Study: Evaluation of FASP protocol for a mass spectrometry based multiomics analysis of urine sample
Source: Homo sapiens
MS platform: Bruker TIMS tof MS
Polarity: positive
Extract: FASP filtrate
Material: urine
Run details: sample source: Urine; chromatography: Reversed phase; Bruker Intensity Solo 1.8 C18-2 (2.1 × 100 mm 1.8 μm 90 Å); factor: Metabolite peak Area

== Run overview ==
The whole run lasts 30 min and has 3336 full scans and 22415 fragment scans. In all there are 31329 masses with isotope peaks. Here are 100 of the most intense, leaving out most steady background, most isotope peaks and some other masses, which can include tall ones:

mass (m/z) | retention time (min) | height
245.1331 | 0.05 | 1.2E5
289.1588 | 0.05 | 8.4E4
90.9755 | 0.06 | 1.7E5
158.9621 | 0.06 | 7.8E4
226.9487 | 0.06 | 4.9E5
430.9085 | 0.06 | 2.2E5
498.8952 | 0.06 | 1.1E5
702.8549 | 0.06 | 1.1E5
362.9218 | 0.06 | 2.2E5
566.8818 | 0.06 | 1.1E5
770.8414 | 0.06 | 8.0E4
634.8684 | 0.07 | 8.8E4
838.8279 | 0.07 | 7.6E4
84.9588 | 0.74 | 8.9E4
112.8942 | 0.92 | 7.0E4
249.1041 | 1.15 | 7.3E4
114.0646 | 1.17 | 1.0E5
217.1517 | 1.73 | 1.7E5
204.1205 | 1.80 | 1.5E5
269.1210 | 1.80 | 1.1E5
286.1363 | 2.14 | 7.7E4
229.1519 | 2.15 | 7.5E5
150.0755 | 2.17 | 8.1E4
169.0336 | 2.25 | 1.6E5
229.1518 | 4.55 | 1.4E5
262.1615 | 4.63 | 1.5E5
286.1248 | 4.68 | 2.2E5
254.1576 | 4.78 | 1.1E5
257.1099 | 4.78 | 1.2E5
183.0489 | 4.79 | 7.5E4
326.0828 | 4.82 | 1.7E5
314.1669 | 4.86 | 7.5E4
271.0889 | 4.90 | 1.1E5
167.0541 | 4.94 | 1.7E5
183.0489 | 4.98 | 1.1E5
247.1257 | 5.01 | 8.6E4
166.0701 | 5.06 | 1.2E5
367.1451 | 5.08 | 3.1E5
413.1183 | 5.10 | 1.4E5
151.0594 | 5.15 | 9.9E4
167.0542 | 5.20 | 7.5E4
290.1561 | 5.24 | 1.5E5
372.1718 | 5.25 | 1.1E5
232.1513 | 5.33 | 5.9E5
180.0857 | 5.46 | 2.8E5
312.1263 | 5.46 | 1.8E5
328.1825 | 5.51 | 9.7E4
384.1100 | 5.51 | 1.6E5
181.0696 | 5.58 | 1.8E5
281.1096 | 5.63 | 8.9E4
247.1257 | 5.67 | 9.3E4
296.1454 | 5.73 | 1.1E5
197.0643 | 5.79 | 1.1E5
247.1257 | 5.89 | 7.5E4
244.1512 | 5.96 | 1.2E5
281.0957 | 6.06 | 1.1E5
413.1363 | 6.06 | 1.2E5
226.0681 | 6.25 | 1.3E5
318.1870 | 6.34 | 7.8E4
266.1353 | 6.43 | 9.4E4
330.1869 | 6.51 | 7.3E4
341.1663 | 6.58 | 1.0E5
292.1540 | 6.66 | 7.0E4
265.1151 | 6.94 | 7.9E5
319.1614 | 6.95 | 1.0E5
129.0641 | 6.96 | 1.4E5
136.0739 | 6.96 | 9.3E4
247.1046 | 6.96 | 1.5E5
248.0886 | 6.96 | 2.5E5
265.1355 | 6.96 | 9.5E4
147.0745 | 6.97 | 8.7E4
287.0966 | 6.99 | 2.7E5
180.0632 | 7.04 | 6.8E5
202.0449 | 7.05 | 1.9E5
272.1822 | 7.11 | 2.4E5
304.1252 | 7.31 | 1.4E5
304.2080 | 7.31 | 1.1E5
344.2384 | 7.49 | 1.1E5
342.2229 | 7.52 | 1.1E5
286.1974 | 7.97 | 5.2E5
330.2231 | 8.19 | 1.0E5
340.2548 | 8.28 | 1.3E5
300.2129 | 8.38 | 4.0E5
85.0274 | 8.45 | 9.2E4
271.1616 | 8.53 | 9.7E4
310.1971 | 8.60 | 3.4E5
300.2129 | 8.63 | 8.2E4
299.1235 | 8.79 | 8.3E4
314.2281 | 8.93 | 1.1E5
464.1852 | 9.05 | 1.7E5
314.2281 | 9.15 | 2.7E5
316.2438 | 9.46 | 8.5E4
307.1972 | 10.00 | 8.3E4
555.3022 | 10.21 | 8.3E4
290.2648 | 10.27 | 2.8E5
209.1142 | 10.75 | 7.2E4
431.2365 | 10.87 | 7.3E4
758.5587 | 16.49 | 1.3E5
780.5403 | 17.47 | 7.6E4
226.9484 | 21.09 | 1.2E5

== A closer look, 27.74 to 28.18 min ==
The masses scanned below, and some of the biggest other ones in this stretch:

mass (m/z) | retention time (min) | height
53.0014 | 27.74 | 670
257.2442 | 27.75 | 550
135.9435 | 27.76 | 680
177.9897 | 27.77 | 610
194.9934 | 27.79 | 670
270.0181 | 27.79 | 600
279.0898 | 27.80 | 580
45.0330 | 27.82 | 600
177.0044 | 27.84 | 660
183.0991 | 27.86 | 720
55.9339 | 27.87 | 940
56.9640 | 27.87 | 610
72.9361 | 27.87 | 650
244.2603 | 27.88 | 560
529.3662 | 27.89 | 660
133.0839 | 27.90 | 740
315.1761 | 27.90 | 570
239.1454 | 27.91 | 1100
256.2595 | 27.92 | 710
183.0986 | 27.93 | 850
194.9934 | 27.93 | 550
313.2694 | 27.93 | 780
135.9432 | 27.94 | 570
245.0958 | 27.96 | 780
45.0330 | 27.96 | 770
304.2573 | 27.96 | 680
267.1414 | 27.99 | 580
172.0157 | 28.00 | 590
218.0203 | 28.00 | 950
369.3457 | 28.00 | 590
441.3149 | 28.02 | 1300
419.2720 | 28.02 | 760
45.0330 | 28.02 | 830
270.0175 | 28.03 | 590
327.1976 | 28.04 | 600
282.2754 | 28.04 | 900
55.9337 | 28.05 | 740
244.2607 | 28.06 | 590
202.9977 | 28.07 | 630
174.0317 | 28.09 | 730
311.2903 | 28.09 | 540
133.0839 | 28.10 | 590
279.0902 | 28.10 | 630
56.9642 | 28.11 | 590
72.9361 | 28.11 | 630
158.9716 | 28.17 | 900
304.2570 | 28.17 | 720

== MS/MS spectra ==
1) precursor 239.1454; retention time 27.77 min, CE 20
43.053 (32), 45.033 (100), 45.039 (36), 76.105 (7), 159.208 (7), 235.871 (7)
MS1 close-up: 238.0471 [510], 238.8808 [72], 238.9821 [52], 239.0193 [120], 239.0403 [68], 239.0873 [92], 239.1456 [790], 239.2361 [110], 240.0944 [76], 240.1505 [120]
[M+H]+ of C10H22O6; best candidate, uncertain: pentaethylene glycol, OCCOCCOCCOCCOCCO. This scan alone may not settle the call. (p = 0.58).
Assigned peaks:
  m/z 45.033 C2H5O+
  m/z 43.053 C3H7+
Ranked candidates for C10H22O6 [M+H]+:
  pentaethylene glycol, OCCOCCOCCOCCOCCO: 0.58
  none of these: 0.42

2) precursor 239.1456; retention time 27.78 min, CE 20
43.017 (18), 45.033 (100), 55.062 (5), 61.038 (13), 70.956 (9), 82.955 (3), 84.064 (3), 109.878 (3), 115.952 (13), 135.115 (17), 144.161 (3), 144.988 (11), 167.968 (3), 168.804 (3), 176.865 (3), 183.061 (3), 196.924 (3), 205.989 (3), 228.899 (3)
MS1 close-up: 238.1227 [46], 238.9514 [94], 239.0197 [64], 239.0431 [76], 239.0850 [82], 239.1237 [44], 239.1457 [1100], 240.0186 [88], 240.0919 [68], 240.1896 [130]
Likely formula C10H22O6 ([M+H]+, ion C10H23O6+). This scan alone may not settle the call. (p = 0.92).
Assigned peaks:
  m/z 45.033 C2H5O+
  m/z 43.017 C2H3O+
Ranked candidates for C10H22O6 [M+H]+:
  pentaethylene glycol, OCCOCCOCCOCCOCCO: 0.46
  none of these: 0.54

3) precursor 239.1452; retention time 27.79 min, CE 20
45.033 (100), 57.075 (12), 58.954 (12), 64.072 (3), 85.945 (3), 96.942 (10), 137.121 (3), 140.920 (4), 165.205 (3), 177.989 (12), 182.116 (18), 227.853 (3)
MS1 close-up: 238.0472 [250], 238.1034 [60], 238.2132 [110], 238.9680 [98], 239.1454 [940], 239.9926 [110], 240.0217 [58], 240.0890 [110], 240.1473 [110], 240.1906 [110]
[M+H]+ of C10H22O6; best candidate, uncertain: pentaethylene glycol, OCCOCCOCCOCCOCCO. This scan alone may not settle the call. (p = 0.59).
Assigned peaks:
  m/z 45.033 C2H5O+
Ranked candidates for C10H22O6 [M+H]+:
  pentaethylene glycol, OCCOCCOCCOCCOCCO: 0.59
  none of these: 0.41

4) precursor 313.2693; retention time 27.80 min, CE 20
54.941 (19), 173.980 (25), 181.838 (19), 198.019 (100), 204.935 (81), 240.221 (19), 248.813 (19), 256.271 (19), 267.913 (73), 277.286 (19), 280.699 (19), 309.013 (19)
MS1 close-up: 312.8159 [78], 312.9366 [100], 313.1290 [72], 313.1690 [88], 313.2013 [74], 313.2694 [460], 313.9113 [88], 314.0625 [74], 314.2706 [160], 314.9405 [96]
Ion formula C19H37O3+; adduct and structure open. This scan alone may not settle the call. Much of the strong signal is not assigned to this ion. The spectrum may be mixed.

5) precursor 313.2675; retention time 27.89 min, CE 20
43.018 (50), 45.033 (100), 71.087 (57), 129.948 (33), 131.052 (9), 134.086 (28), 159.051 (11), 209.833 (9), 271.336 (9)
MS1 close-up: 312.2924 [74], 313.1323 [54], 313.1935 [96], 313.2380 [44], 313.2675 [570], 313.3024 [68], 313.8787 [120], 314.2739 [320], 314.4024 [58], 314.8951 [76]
Small ions: 45.033 C2H5O+, 43.018 C2H3O+.

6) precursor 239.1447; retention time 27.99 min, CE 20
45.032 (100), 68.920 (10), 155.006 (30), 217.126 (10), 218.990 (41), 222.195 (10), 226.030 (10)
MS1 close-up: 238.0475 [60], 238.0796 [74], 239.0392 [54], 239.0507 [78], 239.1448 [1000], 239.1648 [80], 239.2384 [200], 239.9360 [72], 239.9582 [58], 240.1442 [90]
Likely formula C10H22O6 ([M+H]+, ion C10H23O6+). (p = 0.90). Likely class: Organooxygen compounds. This scan alone may not settle the call.
Assigned peaks:
  m/z 45.032 C2H5O+
Ranked candidates for C10H22O6 [M+H]+:
  pentaethylene glycol, OCCOCCOCCOCCOCCO: 0.26
  none of these: 0.74

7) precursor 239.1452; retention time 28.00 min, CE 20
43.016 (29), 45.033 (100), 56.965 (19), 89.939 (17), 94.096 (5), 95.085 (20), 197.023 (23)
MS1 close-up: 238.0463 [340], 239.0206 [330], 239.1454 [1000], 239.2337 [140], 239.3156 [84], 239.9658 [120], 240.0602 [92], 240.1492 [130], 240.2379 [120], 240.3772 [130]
Likely formula C10H22O6 ([M+H]+, ion C10H23O6+). This scan alone may not settle the call. (p = 0.90).
Assigned peaks:
  m/z 95.085 C7H11+
  m/z 45.033 C2H5O+
  m/z 43.016 C2H3O+
Ranked candidates for C10H22O6 [M+H]+:
  pentaethylene glycol, OCCOCCOCCOCCOCCO: 0.26
  none of these: 0.74

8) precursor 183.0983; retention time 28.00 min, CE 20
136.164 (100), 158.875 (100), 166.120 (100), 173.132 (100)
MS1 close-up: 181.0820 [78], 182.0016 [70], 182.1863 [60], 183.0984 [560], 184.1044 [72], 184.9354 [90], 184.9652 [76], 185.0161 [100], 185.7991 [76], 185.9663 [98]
Tentative composition C10H15O3+. This scan alone may not settle the call. Much of the strong signal is not assigned to this ion.

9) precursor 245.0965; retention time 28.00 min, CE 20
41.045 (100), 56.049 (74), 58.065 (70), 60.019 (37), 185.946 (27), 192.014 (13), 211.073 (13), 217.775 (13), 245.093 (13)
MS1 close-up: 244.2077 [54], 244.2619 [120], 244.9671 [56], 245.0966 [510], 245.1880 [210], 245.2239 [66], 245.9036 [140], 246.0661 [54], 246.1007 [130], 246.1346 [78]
Small ions: 58.065 C3H8N+, 56.049 C3H6N+.

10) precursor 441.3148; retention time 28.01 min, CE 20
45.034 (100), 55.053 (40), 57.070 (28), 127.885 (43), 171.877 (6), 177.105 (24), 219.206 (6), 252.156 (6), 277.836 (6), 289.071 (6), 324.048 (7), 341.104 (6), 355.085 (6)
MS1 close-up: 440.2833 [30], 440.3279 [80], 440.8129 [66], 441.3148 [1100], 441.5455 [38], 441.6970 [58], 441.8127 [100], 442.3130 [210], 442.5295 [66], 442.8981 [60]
Small ions: 57.070 C4H9+, 55.053 C4H7+, 45.034 C2H5O+.

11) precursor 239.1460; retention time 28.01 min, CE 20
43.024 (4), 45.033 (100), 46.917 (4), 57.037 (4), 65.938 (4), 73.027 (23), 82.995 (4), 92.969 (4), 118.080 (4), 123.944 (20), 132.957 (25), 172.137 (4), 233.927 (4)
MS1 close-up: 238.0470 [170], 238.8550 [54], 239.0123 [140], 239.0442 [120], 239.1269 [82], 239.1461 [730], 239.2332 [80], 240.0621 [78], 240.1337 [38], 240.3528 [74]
Likely formula C10H22O6 ([M+H]+, ion C10H23O6+). This scan alone may not settle the call. (p = 0.90).
Assigned peaks:
  m/z 73.027 C3H5O2+
  m/z 45.033 C2H5O+
Ranked candidates for C10H22O6 [M+H]+:
  pentaethylene glycol, OCCOCCOCCOCCOCCO: 0.26
  none of these: 0.74

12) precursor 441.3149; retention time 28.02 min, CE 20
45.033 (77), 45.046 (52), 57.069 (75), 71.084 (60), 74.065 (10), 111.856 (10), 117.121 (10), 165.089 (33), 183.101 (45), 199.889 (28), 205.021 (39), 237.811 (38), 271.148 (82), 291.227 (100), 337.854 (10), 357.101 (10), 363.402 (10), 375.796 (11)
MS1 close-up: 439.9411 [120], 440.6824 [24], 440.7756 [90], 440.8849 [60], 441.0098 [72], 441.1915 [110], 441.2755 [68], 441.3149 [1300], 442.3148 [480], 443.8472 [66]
Small ions: 71.084 C5H11+, 57.069 C4H9+, 45.033 C2H5O+.

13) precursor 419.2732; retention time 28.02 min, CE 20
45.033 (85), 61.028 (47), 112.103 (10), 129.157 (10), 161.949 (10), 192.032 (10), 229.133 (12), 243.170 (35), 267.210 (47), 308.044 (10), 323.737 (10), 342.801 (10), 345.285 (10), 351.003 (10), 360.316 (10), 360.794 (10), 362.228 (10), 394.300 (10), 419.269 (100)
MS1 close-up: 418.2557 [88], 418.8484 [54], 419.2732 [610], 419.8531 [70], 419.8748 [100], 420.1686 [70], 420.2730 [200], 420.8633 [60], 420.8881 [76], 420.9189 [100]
Small ions: 61.028 C2H5O2+, 45.033 C2H5O+.

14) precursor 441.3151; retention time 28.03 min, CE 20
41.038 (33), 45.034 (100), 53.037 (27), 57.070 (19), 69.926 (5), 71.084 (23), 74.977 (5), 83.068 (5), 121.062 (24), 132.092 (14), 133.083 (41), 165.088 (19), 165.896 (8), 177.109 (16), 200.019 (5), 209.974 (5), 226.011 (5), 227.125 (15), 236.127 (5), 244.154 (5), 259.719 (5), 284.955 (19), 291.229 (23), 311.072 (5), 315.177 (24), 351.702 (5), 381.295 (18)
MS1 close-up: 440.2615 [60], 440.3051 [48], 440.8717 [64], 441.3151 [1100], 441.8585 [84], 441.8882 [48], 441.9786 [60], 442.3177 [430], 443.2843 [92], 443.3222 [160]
Neutral losses: C2H4O2 to 381.295. Small ions: 71.084 C5H11+, 57.070 C4H9+, 45.034 C2H5O+, 41.038 C3H5+.

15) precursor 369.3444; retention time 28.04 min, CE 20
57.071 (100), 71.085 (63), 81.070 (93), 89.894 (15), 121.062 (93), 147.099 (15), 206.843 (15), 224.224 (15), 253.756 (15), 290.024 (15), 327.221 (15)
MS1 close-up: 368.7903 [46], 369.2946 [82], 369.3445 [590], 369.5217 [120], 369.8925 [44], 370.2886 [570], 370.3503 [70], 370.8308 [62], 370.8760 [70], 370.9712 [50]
Tentative formulas, best first: C22H45N2O2+ 0.70. Top candidate: [M+H]+ of C22H44N2O2. Under C22H45N2O2+: fragments: 121.062 C8H9O+, 81.070 C6H9+, 71.085 C5H11+, 57.071 C4H9+.

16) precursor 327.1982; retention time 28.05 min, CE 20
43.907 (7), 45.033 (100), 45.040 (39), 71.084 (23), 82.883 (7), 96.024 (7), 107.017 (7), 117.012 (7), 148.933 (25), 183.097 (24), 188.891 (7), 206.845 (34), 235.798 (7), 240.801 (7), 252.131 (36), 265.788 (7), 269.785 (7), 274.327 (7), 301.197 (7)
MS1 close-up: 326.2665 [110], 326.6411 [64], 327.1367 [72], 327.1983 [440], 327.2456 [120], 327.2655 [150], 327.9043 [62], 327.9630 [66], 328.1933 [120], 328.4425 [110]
Small ions: 71.084 C5H11+, 45.033 C2H5O+. The spectrum may be mixed.

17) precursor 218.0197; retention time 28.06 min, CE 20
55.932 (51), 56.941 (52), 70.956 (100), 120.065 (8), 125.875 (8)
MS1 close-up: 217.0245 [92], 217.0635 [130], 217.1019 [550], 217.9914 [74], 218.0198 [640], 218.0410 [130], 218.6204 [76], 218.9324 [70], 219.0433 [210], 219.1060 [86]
Reads as inorganic or metal-containing ion. (p = 0.80)

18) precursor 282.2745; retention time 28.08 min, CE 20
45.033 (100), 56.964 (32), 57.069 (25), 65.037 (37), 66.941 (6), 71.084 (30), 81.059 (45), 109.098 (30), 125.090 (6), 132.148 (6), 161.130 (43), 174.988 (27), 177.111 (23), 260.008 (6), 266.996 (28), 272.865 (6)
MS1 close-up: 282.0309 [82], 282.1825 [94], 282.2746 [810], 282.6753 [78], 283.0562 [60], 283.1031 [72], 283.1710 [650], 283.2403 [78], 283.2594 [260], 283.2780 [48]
Tentative composition C18H36NO+. This scan alone may not settle the call. Much of the strong signal is not assigned to this ion.

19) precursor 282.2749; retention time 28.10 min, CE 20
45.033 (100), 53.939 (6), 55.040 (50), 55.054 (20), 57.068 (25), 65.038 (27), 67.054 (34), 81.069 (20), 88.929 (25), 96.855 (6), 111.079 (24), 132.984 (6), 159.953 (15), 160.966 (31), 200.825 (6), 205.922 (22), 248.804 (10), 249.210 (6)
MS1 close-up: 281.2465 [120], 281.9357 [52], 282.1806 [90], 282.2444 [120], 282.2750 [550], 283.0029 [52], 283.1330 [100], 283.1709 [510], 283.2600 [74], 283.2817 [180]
Tentative composition C18H36NO+. This scan alone may not settle the call. (p = 0.88).
Assigned peaks:
  m/z 111.079 C7H11O+
  m/z 81.069 C6H9+
  m/z 67.054 C5H7+
  m/z 65.038 C5H5+
  m/z 55.054 C4H7+
  m/z 45.033 C2H5O+

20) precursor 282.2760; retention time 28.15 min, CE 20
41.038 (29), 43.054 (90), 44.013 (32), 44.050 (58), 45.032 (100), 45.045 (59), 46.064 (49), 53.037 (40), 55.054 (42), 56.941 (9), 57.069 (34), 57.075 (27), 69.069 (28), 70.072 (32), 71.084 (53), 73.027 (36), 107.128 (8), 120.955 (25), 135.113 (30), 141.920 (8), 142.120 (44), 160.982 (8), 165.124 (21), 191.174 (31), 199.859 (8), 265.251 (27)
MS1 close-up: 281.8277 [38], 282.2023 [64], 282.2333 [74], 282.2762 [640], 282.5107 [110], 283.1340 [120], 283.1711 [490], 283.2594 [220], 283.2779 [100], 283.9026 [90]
Tentative composition C18H36NO+. (p = 0.69).
Assigned peaks:
  m/z 265.251 C18H33O+ (NH3 lost)
  m/z 142.120 C8H16NO+
  m/z 71.084 C5H11+
  m/z 69.069 C5H9+
  m/z 57.069 C4H9+
  m/z 55.054 C4H7+
  m/z 53.037 C4H5+
  m/z 46.064 C2H8N+
  m/z 45.032 C2H5O+
  m/z 44.050 C2H6N+
  m/z 44.013 CH2NO+
  m/z 43.054 C3H7+
  m/z 41.038 C3H5+

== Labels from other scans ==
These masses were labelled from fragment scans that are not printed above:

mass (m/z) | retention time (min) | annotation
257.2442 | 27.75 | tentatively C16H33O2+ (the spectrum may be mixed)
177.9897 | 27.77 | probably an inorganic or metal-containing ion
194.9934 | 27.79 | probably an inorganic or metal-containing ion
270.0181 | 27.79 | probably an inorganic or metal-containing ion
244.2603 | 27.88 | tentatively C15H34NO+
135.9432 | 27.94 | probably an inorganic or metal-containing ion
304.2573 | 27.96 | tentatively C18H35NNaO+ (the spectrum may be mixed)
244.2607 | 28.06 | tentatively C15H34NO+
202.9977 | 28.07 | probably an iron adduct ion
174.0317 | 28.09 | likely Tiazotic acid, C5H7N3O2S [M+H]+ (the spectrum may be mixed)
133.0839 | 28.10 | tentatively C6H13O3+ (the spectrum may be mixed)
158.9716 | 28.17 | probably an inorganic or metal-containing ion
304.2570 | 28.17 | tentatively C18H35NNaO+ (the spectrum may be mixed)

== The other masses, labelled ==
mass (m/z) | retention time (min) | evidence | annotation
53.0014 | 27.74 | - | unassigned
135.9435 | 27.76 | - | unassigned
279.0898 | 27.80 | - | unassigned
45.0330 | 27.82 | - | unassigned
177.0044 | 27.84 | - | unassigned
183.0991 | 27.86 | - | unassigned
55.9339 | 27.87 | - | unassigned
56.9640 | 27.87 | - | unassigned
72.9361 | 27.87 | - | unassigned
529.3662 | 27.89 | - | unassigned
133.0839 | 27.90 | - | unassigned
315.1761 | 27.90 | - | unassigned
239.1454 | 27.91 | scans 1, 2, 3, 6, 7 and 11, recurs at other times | tentatively pentaethylene glycol, C10H22O6 [M+H]+, usually a lab contaminant (perhaps background, or a peak's tail)
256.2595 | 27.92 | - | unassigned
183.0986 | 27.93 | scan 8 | tentatively C10H15O3+ (the spectrum may be mixed)
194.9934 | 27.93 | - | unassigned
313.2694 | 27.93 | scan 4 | probably C19H37O3+ (the spectrum may be mixed)
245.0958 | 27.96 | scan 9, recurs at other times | unassigned (perhaps background, or a peak's tail)
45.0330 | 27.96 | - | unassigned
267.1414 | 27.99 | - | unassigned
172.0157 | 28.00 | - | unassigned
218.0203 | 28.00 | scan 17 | probably an inorganic or metal-containing ion
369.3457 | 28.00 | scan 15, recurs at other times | unassigned (perhaps background, or a peak's tail)
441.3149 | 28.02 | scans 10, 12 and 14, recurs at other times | unassigned (perhaps background, or a peak's tail)
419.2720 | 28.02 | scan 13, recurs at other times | unassigned (perhaps background, or a peak's tail)
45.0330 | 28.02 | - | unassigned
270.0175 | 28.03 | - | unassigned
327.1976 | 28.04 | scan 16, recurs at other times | unassigned (perhaps background, or a peak's tail)
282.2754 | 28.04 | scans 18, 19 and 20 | tentatively C18H36NO+ (the spectrum may be mixed)
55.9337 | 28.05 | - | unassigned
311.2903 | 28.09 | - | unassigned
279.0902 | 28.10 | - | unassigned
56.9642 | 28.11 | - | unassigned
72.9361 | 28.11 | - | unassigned